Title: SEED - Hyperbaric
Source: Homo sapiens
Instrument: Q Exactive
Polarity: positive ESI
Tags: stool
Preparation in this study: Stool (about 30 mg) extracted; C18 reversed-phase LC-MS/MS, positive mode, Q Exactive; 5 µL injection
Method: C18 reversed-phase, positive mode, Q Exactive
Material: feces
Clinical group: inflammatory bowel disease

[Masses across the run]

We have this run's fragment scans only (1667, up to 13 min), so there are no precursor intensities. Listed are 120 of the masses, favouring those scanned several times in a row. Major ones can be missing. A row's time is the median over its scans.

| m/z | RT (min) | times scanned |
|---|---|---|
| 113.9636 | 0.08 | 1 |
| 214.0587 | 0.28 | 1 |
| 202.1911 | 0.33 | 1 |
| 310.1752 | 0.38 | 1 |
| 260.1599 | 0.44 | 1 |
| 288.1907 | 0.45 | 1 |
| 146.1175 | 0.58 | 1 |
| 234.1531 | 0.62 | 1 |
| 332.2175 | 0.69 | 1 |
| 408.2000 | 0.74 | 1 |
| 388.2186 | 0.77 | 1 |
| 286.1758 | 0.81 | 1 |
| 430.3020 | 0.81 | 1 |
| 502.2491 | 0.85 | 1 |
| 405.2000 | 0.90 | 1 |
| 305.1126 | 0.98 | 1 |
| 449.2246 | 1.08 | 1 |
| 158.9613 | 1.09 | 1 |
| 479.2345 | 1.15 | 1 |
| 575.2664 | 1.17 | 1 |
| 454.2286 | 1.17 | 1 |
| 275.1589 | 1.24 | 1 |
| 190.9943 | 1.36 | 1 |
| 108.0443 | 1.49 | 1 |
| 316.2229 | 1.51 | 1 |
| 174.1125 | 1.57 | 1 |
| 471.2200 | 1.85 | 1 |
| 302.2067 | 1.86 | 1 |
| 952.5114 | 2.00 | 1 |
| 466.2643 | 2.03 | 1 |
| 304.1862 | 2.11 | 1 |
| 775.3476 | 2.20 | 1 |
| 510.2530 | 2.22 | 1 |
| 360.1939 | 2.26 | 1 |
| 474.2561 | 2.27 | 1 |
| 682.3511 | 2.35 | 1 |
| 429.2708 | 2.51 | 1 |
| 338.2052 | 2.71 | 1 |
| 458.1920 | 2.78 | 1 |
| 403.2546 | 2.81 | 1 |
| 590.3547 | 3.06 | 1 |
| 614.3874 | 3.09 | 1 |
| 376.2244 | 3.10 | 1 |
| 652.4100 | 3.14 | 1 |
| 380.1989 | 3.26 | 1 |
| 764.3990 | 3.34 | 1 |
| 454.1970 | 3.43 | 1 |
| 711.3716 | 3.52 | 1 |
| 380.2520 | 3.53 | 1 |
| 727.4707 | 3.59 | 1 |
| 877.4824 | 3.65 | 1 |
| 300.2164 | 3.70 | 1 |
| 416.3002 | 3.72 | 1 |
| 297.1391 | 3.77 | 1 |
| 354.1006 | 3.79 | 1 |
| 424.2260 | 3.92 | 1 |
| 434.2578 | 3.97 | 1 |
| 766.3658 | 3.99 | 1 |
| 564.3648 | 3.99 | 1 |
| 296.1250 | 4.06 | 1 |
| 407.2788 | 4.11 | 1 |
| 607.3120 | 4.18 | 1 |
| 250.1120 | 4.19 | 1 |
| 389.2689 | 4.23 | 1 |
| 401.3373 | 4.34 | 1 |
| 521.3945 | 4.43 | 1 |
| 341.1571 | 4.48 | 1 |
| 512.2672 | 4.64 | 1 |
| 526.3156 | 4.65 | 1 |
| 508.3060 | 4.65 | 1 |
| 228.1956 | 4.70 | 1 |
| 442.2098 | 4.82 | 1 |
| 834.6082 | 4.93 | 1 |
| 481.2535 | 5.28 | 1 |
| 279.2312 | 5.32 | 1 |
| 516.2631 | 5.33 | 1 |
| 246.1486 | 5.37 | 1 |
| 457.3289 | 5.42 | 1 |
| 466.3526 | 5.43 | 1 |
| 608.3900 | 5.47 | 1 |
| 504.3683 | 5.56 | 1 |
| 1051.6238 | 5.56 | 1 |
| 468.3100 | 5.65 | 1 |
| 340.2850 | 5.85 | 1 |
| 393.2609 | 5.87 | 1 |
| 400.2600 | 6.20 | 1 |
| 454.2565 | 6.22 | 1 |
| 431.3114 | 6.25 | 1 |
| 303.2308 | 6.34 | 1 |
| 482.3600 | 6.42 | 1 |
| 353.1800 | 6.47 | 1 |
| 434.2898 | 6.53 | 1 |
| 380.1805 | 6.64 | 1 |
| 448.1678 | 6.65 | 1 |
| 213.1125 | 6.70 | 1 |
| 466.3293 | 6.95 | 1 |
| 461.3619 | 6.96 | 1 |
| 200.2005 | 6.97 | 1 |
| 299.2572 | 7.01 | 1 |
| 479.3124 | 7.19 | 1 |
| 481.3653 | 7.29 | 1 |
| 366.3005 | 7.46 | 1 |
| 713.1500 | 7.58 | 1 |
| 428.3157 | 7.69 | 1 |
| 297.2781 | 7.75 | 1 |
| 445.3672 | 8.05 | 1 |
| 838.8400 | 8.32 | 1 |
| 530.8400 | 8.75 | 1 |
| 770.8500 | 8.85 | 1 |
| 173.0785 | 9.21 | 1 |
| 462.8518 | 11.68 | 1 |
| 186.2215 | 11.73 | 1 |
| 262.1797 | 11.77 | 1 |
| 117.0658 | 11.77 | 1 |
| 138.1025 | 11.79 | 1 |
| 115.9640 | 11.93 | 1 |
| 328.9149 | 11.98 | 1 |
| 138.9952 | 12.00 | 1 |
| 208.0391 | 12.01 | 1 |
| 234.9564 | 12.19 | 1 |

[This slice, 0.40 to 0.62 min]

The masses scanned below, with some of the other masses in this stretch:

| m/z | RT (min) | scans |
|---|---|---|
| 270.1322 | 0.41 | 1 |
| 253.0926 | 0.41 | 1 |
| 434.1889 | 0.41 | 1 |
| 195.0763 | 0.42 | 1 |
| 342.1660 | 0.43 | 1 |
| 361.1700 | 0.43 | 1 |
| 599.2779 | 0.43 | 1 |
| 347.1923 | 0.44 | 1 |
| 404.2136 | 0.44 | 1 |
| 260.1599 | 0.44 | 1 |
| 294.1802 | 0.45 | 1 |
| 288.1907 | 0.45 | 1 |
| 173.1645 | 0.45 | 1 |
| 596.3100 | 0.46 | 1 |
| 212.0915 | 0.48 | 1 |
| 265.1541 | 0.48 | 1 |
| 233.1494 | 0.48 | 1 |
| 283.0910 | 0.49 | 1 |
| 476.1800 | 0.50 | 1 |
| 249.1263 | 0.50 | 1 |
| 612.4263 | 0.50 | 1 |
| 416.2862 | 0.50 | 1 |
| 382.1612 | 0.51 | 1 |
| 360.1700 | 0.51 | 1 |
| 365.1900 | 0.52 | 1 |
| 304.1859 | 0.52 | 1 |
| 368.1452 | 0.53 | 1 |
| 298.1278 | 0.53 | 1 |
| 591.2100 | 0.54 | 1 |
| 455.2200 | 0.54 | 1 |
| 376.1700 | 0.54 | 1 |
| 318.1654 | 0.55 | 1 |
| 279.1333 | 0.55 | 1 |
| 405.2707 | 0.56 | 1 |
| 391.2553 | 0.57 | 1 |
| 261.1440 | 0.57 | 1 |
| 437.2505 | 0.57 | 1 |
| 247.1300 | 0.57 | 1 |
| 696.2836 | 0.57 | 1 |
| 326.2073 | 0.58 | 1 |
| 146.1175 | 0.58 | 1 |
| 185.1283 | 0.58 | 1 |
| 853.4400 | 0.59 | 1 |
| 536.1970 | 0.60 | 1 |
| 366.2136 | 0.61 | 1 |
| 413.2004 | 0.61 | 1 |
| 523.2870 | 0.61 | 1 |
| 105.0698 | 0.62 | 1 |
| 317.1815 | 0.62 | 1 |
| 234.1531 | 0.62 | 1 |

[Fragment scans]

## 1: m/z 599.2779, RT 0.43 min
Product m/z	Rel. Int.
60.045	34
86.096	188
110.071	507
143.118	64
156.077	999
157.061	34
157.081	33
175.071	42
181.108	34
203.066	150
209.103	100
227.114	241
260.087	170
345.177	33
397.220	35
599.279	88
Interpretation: Fragments with one fitting formula: 156.077 C6H10N3O2+, 143.118 C7H15N2O+, 110.071 C5H8N3+, 86.096 C5H12N+. Formula candidates: C23H43N4O14+, score 0.17. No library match.

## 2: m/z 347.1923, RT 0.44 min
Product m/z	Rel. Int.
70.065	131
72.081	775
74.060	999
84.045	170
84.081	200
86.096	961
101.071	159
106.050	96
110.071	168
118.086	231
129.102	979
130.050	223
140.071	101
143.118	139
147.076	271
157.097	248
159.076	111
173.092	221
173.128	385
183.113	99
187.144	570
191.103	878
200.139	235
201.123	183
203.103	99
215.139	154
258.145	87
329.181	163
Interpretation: Ion C14H27N4O6+, likely [M+H]+ of C14H26N4O6; structure open.
Possible structures for C14H26N4O6 [M+H]+ (probability): CC(NC(=O)C(NC(=O)CN)C(C)C)C(=O)NC(C(=O)O)C(C)O (in silico) 0.06 | CC(NC(=O)C(NC(=O)C(NC(=O)CN)C(C)C)C(C)O)C(=O)O (in silico) 0.05 | not listed 0.89
Fragment ions: m/z 70.065 C4H8N+ | m/z 72.081 C4H10N+ | m/z 74.060 C3H8NO+ | m/z 84.045 C4H6NO+ | m/z 84.081 C5H10N+ | m/z 86.096 C5H12N+ | m/z 101.071 C4H9N2O+ | m/z 106.050 C3H8NO3+ | m/z 110.071 C5H8N3+ | m/z 118.086 C5H12NO2+ | m/z 129.102 C6H13N2O+ | m/z 130.050 C5H8NO3+ | m/z 140.071 C7H10NO2+ | m/z 143.118 C7H15N2O+ | m/z 147.076 C5H11N2O3+ | m/z 157.097 C7H13N2O2+ (C7H14N2O4 lost) | m/z 159.076 C6H11N2O3+ (C8H16N2O3 lost) | m/z 173.092 C7H13N2O3+ (C7H14N2O3 lost) | m/z 173.128 C8H17N2O2+ (C6H10N2O4 lost) | m/z 183.113 C9H15N2O2+ (C5H12N2O4 lost) | m/z 187.144 C9H19N2O2+ (C5H8N2O4 lost) | m/z 191.103 C7H15N2O4+ (C7H12N2O2 lost) | m/z 200.139 C9H18N3O2+ (C5H9NO4 lost) | m/z 201.123 C9H17N2O3+ (C5H10N2O3 lost) | m/z 203.103 C8H15N2O4+ (C6H12N2O2 lost) | m/z 215.139 C10H19N2O3+ (C4H8N2O3 lost) | m/z 258.145 C11H20N3O4+ (C3H7NO2 lost) | m/z 329.181 C14H25N4O5+ (H2O lost)

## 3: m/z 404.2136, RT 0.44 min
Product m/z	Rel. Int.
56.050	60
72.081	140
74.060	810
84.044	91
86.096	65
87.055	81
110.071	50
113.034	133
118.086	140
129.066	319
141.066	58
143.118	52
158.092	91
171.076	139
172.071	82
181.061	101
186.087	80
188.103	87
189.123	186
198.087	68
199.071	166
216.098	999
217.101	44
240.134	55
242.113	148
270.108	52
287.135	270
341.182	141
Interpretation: Ion C16H30N5O7+, likely [M+H]+ of C16H29N5O7; structure open. Class: Carboxylic acids and derivatives.
Possible structures for C16H29N5O7 [M+H]+ (probability): CC(NC(=O)C(CC(N)=O)NC(=O)C(N)C(C)O)C(=O)NC(C(=O)O)C(C)C (in silico) 0.20 | not listed 0.80
Fragment ions: m/z 56.050 C3H6N+ | m/z 72.081 C4H10N+ | m/z 74.060 C3H8NO+ | m/z 84.044 C4H6NO+ | m/z 86.096 C5H12N+ | m/z 87.055 C3H7N2O+ | m/z 110.071 C5H8N3+ | m/z 113.034 C4H5N2O2+ | m/z 118.086 C5H12NO2+ | m/z 129.066 C5H9N2O2+ | m/z 141.066 C6H9N2O2+ | m/z 143.118 C7H15N2O+ | m/z 158.092 C6H12N3O2+ | m/z 171.076 C7H11N2O3+ | m/z 172.071 C6H10N3O3+ | m/z 181.061 C8H9N2O3+ | m/z 186.087 C7H12N3O3+ | m/z 188.103 C7H14N3O3+ | m/z 189.123 C8H17N2O3+ | m/z 198.087 C8H12N3O3+ | m/z 199.071 C8H11N2O4+ | m/z 216.098 C8H14N3O4+ (C8H16N2O3 lost) | m/z 240.134 C11H18N3O3+ (C5H12N2O4 lost) | m/z 242.113 C10H16N3O4+ (C6H14N2O3 lost) | m/z 270.108 C11H16N3O5+ (C5H14N2O2 lost) | m/z 287.135 C11H19N4O5+ (C5H11NO2 lost) | m/z 341.182 C15H25N4O5+ (CH5NO2 lost)

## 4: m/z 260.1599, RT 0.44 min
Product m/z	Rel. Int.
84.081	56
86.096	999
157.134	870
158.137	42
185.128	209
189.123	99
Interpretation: Ion C11H22N3O4+, likely [M+H]+ of C11H21N3O4; structure open. A better scan would help confirm this.
Fragment ions: m/z 84.081 C5H10N+ (C6H12N2O4 lost) | m/z 86.096 C5H12N+ (C6H10N2O4 lost) | m/z 157.134 C8H17N2O+ (C3H5NO3 lost) | m/z 185.128 C9H17N2O2+ (C2H5NO2 lost) | m/z 189.123 C8H17N2O3+ (C3H5NO lost)

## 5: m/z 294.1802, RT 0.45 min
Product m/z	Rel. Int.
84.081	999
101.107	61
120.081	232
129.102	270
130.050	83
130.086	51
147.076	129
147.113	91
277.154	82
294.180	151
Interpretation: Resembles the [M+H]+ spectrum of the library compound (NCCCCC(NC(=O)Cc1ccccc1)C(=O)O, m/z 265.1547); the precursor differs by +CH3N. (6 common, 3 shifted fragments) Likely C15H23N3O3, observed as [M+H]+. The formula is firmer than the structure.
Fragment ions: m/z 84.081 C5H10N+ | m/z 101.107 C5H13N2+ (C10H11NO3 lost) | m/z 120.081 C8H10N+ (C7H14N2O3 lost) | m/z 129.102 C6H13N2O+ (C9H11NO2 lost) | m/z 130.086 C6H12NO2+ (C9H12N2O lost) | m/z 147.113 C6H15N2O2+ (C9H9NO lost) | m/z 277.154 C15H21N2O3+ (NH3 lost) | m/z 294.180 C15H24N3O3+ precursor

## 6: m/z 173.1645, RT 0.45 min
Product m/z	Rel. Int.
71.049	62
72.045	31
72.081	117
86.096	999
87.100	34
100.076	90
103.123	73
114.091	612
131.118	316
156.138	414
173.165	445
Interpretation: Ion C9H21N2O+, likely [M+H]+ of C9H20N2O; structure open. Class: Carboximidic acids and derivatives.
Possible structures for C9H20N2O [M+H]+ (probability): N-(5-aminopentyl)butanamide, CCCC(=O)NCCCCCN (in silico) 0.10 | N-(5-aminopentyl)-2-methylpropanamide, CC(C)C(=O)NCCCCCN 0.09 | not listed 0.81
Fragment ions: m/z 71.049 C4H7O+ (C5H14N2 lost) | m/z 72.081 C4H10N+ (C5H11NO lost) | m/z 86.096 C5H12N+ (C4H9NO lost) | m/z 100.076 C5H10NO+ (C4H11N lost) | m/z 103.123 C5H15N2+ (C4H6O lost) | m/z 114.091 C6H12NO+ (C3H9N lost) | m/z 131.118 C6H15N2O+ (C3H6 lost) | m/z 156.138 C9H18NO+ (NH3 lost) | m/z 173.165 C9H21N2O+ precursor

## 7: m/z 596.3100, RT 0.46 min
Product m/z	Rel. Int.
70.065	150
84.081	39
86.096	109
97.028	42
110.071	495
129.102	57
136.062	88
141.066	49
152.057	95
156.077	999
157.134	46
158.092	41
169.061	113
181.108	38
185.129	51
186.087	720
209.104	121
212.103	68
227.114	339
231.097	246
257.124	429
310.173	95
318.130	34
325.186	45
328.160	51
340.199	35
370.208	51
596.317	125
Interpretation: Fragments with one fitting formula: 169.061 C7H9N2O3+, 156.077 C6H10N3O2+, 136.062 C5H6N5+, 129.102 C6H13N2O+, 110.071 C5H8N3+, 86.096 C5H12N+, 70.065 C4H8N+. Formula: undetermined. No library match.

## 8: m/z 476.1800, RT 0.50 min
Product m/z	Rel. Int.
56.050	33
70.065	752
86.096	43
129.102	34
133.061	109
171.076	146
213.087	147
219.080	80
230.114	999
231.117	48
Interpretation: The ion is C18H30N5O8S+. Class: Carboxylic acids and derivatives.
Fragment ions: m/z 70.065 C4H8N+ | m/z 86.096 C5H12N+ | m/z 133.061 C4H9N2O3+ | m/z 171.076 C7H11N2O3+ | m/z 213.087 C9H13N2O4+ | m/z 230.114 C9H16N3O4+

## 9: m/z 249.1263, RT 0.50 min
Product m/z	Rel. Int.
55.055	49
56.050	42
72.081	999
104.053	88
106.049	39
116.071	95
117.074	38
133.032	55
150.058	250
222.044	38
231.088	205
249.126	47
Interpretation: C10H20N2O3S, [M+H]+, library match (level 2). SMILES CSCCC(NC(=O)C(N)C(C)C)C(=O)O.
Fragment ions: m/z 55.055 C4H7+ (C6H14N2O3S lost) | m/z 56.050 C3H6N+ (C7H15NO3S lost) | m/z 72.081 C4H10N+ valine immonium | m/z 104.053 C4H10NS+ (C6H11NO3 lost) | m/z 133.032 C5H9O2S+ (C5H12N2O lost) | m/z 150.058 C5H12NO2S+ (C5H9NO lost) | m/z 249.126 C10H21N2O3S+ precursor

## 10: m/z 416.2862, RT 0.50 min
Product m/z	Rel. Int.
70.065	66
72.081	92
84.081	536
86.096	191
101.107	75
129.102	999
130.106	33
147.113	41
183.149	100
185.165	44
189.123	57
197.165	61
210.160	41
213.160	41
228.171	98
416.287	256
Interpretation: Ion C19H38N5O5+, likely [M+H]+ of C19H37N5O5; structure open. Class: Carboxylic acids and derivatives.
Possible structures for C19H37N5O5 [M+H]+ (probability): CC(NC(=O)C(NC(=O)C(NC(=O)C(N)CCCCN)C(C)C)C(C)C)C(=O)O (in silico) 0.19 | not listed 0.81
Fragment ions: m/z 70.065 C4H8N+ | m/z 72.081 C4H10N+ | m/z 84.081 C5H10N+ | m/z 86.096 C5H12N+ | m/z 101.107 C5H13N2+ | m/z 129.102 C6H13N2O+ | m/z 147.113 C6H15N2O2+ | m/z 183.149 C10H19N2O+ | m/z 185.165 C10H21N2O+ | m/z 189.123 C8H17N2O3+ | m/z 197.165 C11H21N2O+ | m/z 210.160 C11H20N3O+ | m/z 213.160 C11H21N2O2+ | m/z 228.171 C11H22N3O2+ (C8H16N2O3 lost) | m/z 416.287 C19H38N5O5+ precursor

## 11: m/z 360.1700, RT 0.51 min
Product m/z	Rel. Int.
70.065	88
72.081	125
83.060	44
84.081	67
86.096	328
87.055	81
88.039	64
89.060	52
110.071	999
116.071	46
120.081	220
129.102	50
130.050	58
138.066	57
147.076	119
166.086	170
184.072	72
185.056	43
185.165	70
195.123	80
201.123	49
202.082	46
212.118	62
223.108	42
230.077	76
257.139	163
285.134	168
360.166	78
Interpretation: Fragments with one fitting formula: 147.076 C5H11N2O3+, 138.066 C6H8N3O+, 130.050 C5H8NO3+, 129.102 C6H13N2O+, 120.081 C8H10N+, 110.071 C5H8N3+, 89.060 C4H9O2+, 88.039 C3H6NO2+, 87.055 C3H7N2O+, 86.096 C5H12N+, 84.081 C5H10N+, 72.081 C4H10N+, 70.065 C4H8N+. Formula: undetermined. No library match.

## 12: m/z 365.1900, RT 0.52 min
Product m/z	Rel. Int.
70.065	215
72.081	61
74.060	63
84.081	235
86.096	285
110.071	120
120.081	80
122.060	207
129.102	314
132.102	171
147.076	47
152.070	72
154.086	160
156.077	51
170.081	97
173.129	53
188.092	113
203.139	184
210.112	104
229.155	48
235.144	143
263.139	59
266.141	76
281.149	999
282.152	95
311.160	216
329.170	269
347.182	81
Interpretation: Ion C15H29N2O8+, likely [M+H]+ of C15H28N2O8; structure open. Class: Carboxylic acids and derivatives.
Fragment ions: m/z 70.065 C4H8N+ | m/z 72.081 C4H10N+ | m/z 74.060 C3H8NO+ | m/z 84.081 C5H10N+ | m/z 86.096 C5H12N+ | m/z 120.081 C8H10N+ | m/z 122.060 C7H8NO+ | m/z 129.102 C6H13N2O+ | m/z 132.102 C6H14NO2+ | m/z 147.076 C5H11N2O3+ | m/z 152.070 C8H10NO2+ | m/z 154.086 C8H12NO2+ | m/z 170.081 C8H12NO3+ (C7H17NO5 lost) | m/z 173.129 C8H17N2O2+ (C7H12O6 lost) | m/z 188.092 C8H14NO4+ (C7H15NO4 lost) | m/z 203.139 C9H19N2O3+ (C6H10O5 lost) | m/z 229.155 C11H21N2O3+ (C4H8O5 lost) | m/z 235.144 C13H19N2O2+ | m/z 263.139 C14H19N2O3+ | m/z 281.149 C14H21N2O4+ | m/z 311.160 C15H23N2O5+ (3 H2O lost) | m/z 329.170 C15H25N2O6+ (2 H2O lost) | m/z 347.182 C15H27N2O7+ (H2O lost)

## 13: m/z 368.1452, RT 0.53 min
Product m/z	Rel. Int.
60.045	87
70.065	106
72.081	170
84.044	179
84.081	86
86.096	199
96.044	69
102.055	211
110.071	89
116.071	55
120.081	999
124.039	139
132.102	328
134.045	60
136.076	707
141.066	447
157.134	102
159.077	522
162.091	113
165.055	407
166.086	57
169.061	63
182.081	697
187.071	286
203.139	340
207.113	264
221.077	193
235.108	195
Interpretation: Ion C16H22N3O7+, likely [M+H]+ of C16H21N3O7; structure open.
Fragment ions: m/z 60.045 C2H6NO+ | m/z 70.065 C4H8N+ | m/z 72.081 C4H10N+ | m/z 84.044 C4H6NO+ | m/z 84.081 C5H10N+ | m/z 86.096 C5H12N+ | m/z 96.044 C5H6NO+ | m/z 102.055 C4H8NO2+ | m/z 110.071 C5H8N3+ | m/z 116.071 C5H10NO2+ | m/z 120.081 C8H10N+ | m/z 124.039 C6H6NO2+ | m/z 132.102 C6H14NO2+ | m/z 134.045 C4H8NO4+ | m/z 136.076 C8H10NO+ | m/z 141.066 C6H9N2O2+ | m/z 157.134 C8H17N2O+ | m/z 159.077 C6H11N2O3+ | m/z 162.091 C10H12NO+ | m/z 165.055 C9H9O3+ | m/z 166.086 C9H12NO2+ | m/z 169.061 C7H9N2O3+ (C9H13NO4 lost) | m/z 182.081 C9H12NO3+ (C7H10N2O4 lost) | m/z 187.071 C7H11N2O4+ (C9H11NO3 lost) | m/z 207.113 C11H15N2O2+ (C5H7NO5 lost) | m/z 221.077 C7H13N2O6+ (C9H9NO lost) | m/z 235.108 C12H15N2O3+ (C4H7NO4 lost)

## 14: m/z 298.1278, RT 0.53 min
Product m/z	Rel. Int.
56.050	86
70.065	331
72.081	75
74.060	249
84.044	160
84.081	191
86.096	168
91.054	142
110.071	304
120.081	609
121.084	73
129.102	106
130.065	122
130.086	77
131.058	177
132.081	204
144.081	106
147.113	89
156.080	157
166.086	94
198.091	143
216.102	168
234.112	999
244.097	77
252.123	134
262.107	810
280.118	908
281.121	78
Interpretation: Ion C14H20NO6+, likely [M+H]+ of C14H19NO6; structure open.
Possible structures for C14H19NO6 [M+H]+ (probability): O=C(O)C(Cc1ccccc1)NCC1(O)OCC(O)C1O 0.24 | O=C(O)C(Cc1ccccc1)NCC(=O)C(O)C(O)CO 0.19 | not listed 0.57
Fragment ions: m/z 56.050 C3H6N+ | m/z 70.065 C4H8N+ | m/z 72.081 C4H10N+ | m/z 74.060 C3H8NO+ | m/z 84.044 C4H6NO+ | m/z 84.081 C5H10N+ | m/z 86.096 C5H12N+ | m/z 91.054 C7H7+ | m/z 120.081 C8H10N+ (C6H10O6 lost) | m/z 130.065 C9H8N+ (C5H12O6 lost) | m/z 130.086 C6H12NO2+ (C8H8O4 lost) | m/z 132.081 C9H10N+ (C5H10O6 lost) | m/z 144.081 C10H10N+ (C4H10O6 lost) | m/z 166.086 C9H12NO2+ (C5H8O4 lost) | m/z 198.091 C13H12NO+ | m/z 216.102 C13H14NO2+ | m/z 234.112 C13H16NO3+ (CH2O2 + H2O lost) | m/z 244.097 C14H14NO3+ (3 H2O lost) | m/z 252.123 C13H18NO4+ (CH2O2 lost) | m/z 262.107 C14H16NO4+ (2 H2O lost) | m/z 280.118 C14H18NO5+ (H2O lost)

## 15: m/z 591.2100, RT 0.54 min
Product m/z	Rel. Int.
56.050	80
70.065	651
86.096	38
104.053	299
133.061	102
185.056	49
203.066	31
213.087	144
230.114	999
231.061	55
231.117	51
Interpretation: The ion is C22H35N6O11S+. Class: Polypeptides.
Fragment ions: m/z 56.050 C3H6N+ | m/z 70.065 C4H8N+ | m/z 104.053 C4H10NS+ | m/z 133.061 C4H9N2O3+ | m/z 185.056 C7H9N2O4+ | m/z 213.087 C9H13N2O4+ | m/z 230.114 C9H16N3O4+ | m/z 231.061 C8H11N2O6+

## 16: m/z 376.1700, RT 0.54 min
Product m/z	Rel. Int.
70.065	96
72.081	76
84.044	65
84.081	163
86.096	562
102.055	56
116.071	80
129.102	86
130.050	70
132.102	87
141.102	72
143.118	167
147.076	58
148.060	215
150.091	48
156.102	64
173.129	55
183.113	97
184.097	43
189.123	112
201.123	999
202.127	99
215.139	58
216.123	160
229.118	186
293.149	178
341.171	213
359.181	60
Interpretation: Ion C15H26N3O8+, likely [M+H]+ of C15H25N3O8; structure open.
Possible structures for C15H25N3O8 [M+H]+ (probability): Asp-Ile-Glu, CCC(C)C(NC(=O)C(N)CC(=O)O)C(=O)NC(CCC(=O)O)C(=O)O 0.07 | Asp-Leu-Glu, CC(C)CC(NC(=O)C(N)CC(=O)O)C(=O)NC(CCC(=O)O)C(=O)O 0.05 | not listed 0.88
Fragment ions: m/z 70.065 C4H8N+ | m/z 72.081 C4H10N+ | m/z 84.044 C4H6NO+ | m/z 84.081 C5H10N+ | m/z 86.096 C5H12N+ | m/z 102.055 C4H8NO2+ | m/z 116.071 C5H10NO2+ | m/z 129.102 C6H13N2O+ | m/z 130.050 C5H8NO3+ | m/z 132.102 C6H14NO2+ | m/z 141.102 C7H13N2O+ | m/z 143.118 C7H15N2O+ | m/z 147.076 C5H11N2O3+ | m/z 148.060 C5H10NO4+ | m/z 150.091 C9H12NO+ | m/z 156.102 C8H14NO2+ | m/z 173.129 C8H17N2O2+ | m/z 183.113 C9H15N2O2+ (C6H11NO6 lost) | m/z 184.097 C9H14NO3+ (C6H12N2O5 lost) | m/z 189.123 C8H17N2O3+ (C7H9NO5 lost) | m/z 201.123 C9H17N2O3+ (C6H9NO5 lost) | m/z 215.139 C10H19N2O3+ (C5H7NO5 lost) | m/z 216.123 C10H18NO4+ (C5H8N2O4 lost) | m/z 229.118 C10H17N2O4+ (C5H9NO4 lost)

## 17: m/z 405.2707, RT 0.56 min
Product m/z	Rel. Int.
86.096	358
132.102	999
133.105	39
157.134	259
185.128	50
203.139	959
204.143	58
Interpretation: The ion is C18H37N4O6+.
Fragment ions: m/z 86.096 C5H12N+ | m/z 132.102 C6H14NO2+ | m/z 157.134 C8H17N2O+ | m/z 185.128 C9H17N2O2+ | m/z 203.139 C9H19N2O3+

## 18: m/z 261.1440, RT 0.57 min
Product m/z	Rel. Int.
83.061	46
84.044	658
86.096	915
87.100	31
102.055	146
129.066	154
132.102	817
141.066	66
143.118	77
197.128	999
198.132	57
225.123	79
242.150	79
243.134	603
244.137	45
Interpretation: Ion C11H21N2O5+, likely [M+H]+ of C11H20N2O5; structure open.
Possible structures for C11H20N2O5 [M+H]+ (probability): glutamylisoleucine, CCC(C)C(NC(=O)C(N)CCC(=O)O)C(=O)O 0.43 | Glu-Leu, CC(C)CC(NC(=O)C(N)CCC(=O)O)C(=O)O 0.03 | gamma-Glu-Ile, CCC(C)C(NC(=O)CCC(N)C(=O)O)C(=O)O 0.03 | not listed 0.51
Fragment ions: m/z 83.061 C4H7N2+ (C7H14O5 lost) | m/z 84.044 C4H6NO+ (C7H15NO4 lost) | m/z 86.096 C5H12N+ (C6H9NO5 lost) | m/z 102.055 C4H8NO2+ (C7H13NO3 lost) | m/z 129.066 C5H9N2O2+ (C6H12O3 lost) | m/z 132.102 C6H14NO2+ (C5H7NO3 lost) | m/z 141.066 C6H9N2O2+ (C5H12O3 lost) | m/z 143.118 C7H15N2O+ (C4H6O4 lost) | m/z 197.128 C10H17N2O2+ (CH2O2 + H2O lost) | m/z 225.123 C11H17N2O3+ (2 H2O lost) | m/z 243.134 C11H19N2O4+ (H2O lost)

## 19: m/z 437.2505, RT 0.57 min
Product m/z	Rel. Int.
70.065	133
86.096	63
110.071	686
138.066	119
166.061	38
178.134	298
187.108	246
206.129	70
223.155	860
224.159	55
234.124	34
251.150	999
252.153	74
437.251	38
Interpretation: Ion C20H33N6O5+, likely [M+H]+ of C20H32N6O5; structure open. Class: Polypeptides.
Possible structures for C20H32N6O5 [M+H]+ (probability): CCC(C)C(NC(=O)C(N)Cc1cnc[nH]1)C(=O)N1CCCC1C(=O)NC(C)C(=O)O (in silico) 0.09 | CC(C)CC(NC(=O)C(N)Cc1cnc[nH]1)C(=O)N1CCCC1C(=O)NC(C)C(=O)O (in silico) 0.04 | not listed 0.87
Fragment ions: m/z 70.065 C4H8N+ | m/z 86.096 C5H12N+ | m/z 110.071 C5H8N3+ | m/z 138.066 C6H8N3O+ | m/z 178.134 C10H16N3+ | m/z 187.108 C8H15N2O3+ | m/z 206.129 C11H16N3O+ | m/z 223.155 C11H19N4O+ | m/z 251.150 C12H19N4O2+ (C8H14N2O3 lost) | m/z 437.251 C20H33N6O5+ precursor

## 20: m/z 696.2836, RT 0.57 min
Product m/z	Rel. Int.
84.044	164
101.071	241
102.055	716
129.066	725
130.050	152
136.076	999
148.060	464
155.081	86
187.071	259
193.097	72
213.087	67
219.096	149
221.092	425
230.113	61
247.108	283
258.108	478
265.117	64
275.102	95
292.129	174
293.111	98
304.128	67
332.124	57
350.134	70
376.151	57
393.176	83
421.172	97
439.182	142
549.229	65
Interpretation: Ion C29H42N7O13+, likely [M+H]+ of C29H41N7O13; structure open.
Fragment ions: m/z 84.044 C4H6NO+ | m/z 101.071 C4H9N2O+ | m/z 102.055 C4H8NO2+ | m/z 129.066 C5H9N2O2+ | m/z 130.050 C5H8NO3+ | m/z 136.076 C8H10NO+ | m/z 148.060 C5H10NO4+ | m/z 155.081 C7H11N2O2+ | m/z 187.071 C7H11N2O4+ | m/z 193.097 C10H13N2O2+ | m/z 213.087 C9H13N2O4+ | m/z 221.092 C11H13N2O3+ | m/z 230.113 C9H16N3O4+ | m/z 247.108 C13H15N2O3+ | m/z 258.108 C10H16N3O5+ | m/z 275.102 C14H15N2O4+ | m/z 292.129 C14H18N3O4+ | m/z 350.134 C16H20N3O6+

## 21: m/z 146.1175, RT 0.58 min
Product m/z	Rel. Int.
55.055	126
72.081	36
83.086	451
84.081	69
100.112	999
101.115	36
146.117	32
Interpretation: The ion is C7H16NO2+.
Fragment ions: m/z 55.055 C4H7+ (C3H9NO2 lost) | m/z 83.086 C6H11+ (CH5NO2 lost) | m/z 84.081 C5H10N+ (C2H6O2 lost) | m/z 100.112 C6H14N+ (CH2O2 lost) | m/z 146.117 C7H16NO2+ precursor

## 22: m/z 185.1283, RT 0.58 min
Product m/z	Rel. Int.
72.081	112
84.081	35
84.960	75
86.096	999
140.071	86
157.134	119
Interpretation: The ion is C9H17N2O2+. Class: Carboxylic acids and derivatives.
Fragment ions: m/z 72.081 C4H10N+ (C5H7NO2 lost) | m/z 86.096 C5H12N+ (C4H5NO2 lost) | m/z 140.071 C7H10NO2+ (C2H7N lost) | m/z 157.134 C8H17N2O+ (CO lost)

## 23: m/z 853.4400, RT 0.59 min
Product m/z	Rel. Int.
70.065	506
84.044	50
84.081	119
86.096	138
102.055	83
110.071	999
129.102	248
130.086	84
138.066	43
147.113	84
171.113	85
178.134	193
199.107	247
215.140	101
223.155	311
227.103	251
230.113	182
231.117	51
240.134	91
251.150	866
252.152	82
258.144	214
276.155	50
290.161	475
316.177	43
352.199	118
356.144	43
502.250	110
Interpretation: Fragments with one fitting formula: 171.113 C8H15N2O2+, 147.113 C6H15N2O2+, 130.086 C6H12NO2+, 129.102 C6H13N2O+, 110.071 C5H8N3+, 102.055 C4H8NO2+, 86.096 C5H12N+, 84.081 C5H10N+, 70.065 C4H8N+. Formula: undetermined. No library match.

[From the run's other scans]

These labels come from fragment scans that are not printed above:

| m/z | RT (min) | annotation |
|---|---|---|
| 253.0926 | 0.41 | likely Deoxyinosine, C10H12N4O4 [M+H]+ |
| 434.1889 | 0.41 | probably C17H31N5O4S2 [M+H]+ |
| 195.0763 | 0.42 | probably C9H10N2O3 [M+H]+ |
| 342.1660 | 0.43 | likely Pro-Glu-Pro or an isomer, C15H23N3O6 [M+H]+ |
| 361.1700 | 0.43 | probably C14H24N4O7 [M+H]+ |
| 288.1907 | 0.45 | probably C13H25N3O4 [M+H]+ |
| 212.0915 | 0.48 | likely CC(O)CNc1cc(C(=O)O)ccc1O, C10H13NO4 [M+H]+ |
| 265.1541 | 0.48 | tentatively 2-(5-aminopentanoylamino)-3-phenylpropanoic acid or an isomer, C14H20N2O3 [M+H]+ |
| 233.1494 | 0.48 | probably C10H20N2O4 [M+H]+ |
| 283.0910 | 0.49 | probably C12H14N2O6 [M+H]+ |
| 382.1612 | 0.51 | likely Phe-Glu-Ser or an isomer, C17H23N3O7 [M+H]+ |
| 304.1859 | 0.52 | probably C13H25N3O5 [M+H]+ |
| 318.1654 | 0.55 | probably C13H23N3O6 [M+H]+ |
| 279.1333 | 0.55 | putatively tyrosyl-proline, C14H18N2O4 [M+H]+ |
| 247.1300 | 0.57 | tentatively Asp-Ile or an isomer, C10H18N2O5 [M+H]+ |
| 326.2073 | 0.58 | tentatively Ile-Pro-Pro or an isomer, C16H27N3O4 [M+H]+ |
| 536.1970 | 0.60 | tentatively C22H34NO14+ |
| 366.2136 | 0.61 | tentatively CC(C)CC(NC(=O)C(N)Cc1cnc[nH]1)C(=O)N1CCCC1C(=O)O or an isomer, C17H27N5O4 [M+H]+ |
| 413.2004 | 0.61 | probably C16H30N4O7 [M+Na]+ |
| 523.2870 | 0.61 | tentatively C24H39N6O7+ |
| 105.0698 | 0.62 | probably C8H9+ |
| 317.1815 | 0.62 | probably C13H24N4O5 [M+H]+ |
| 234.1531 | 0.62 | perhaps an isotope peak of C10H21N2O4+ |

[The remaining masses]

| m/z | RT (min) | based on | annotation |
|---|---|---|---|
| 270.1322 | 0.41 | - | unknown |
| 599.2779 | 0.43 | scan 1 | unknown |
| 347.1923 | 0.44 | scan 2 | probably C14H26N4O6 [M+H]+ |
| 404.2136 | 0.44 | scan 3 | probably C16H29N5O7 [M+H]+ |
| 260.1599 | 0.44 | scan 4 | probably C11H21N3O4 [M+H]+ |
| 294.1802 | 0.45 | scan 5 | probably C15H23N3O3 [M+H]+ |
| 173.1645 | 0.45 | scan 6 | probably C9H20N2O [M+H]+ |
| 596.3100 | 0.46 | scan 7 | unknown |
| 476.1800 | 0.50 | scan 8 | C18H30N5O8S+ |
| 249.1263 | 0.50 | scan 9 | putatively CSCCC(NC(=O)C(N)C(C)C)C(=O)O, C10H20N2O3S [M+H]+ |
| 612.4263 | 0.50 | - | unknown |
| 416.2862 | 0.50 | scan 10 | probably C19H37N5O5 [M+H]+ |
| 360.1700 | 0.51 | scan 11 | unknown |
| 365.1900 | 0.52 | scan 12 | probably C15H28N2O8 [M+H]+ |
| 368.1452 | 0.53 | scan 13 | probably C16H21N3O7 [M+H]+ |
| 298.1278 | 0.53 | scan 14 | probably C14H19NO6 [M+H]+ |
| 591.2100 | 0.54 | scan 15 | C22H35N6O11S+ |
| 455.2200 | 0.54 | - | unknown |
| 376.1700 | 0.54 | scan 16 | probably C15H25N3O8 [M+H]+ |
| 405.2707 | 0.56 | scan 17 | C18H37N4O6+ |
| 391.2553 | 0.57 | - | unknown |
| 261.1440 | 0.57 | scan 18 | probably C11H20N2O5 [M+H]+ |
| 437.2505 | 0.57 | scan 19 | probably C20H32N6O5 [M+H]+ |
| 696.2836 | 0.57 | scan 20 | probably C29H41N7O13 [M+H]+ |
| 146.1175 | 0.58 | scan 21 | C7H16NO2+ |
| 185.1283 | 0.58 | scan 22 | C9H17N2O2+ |
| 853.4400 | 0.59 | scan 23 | unknown |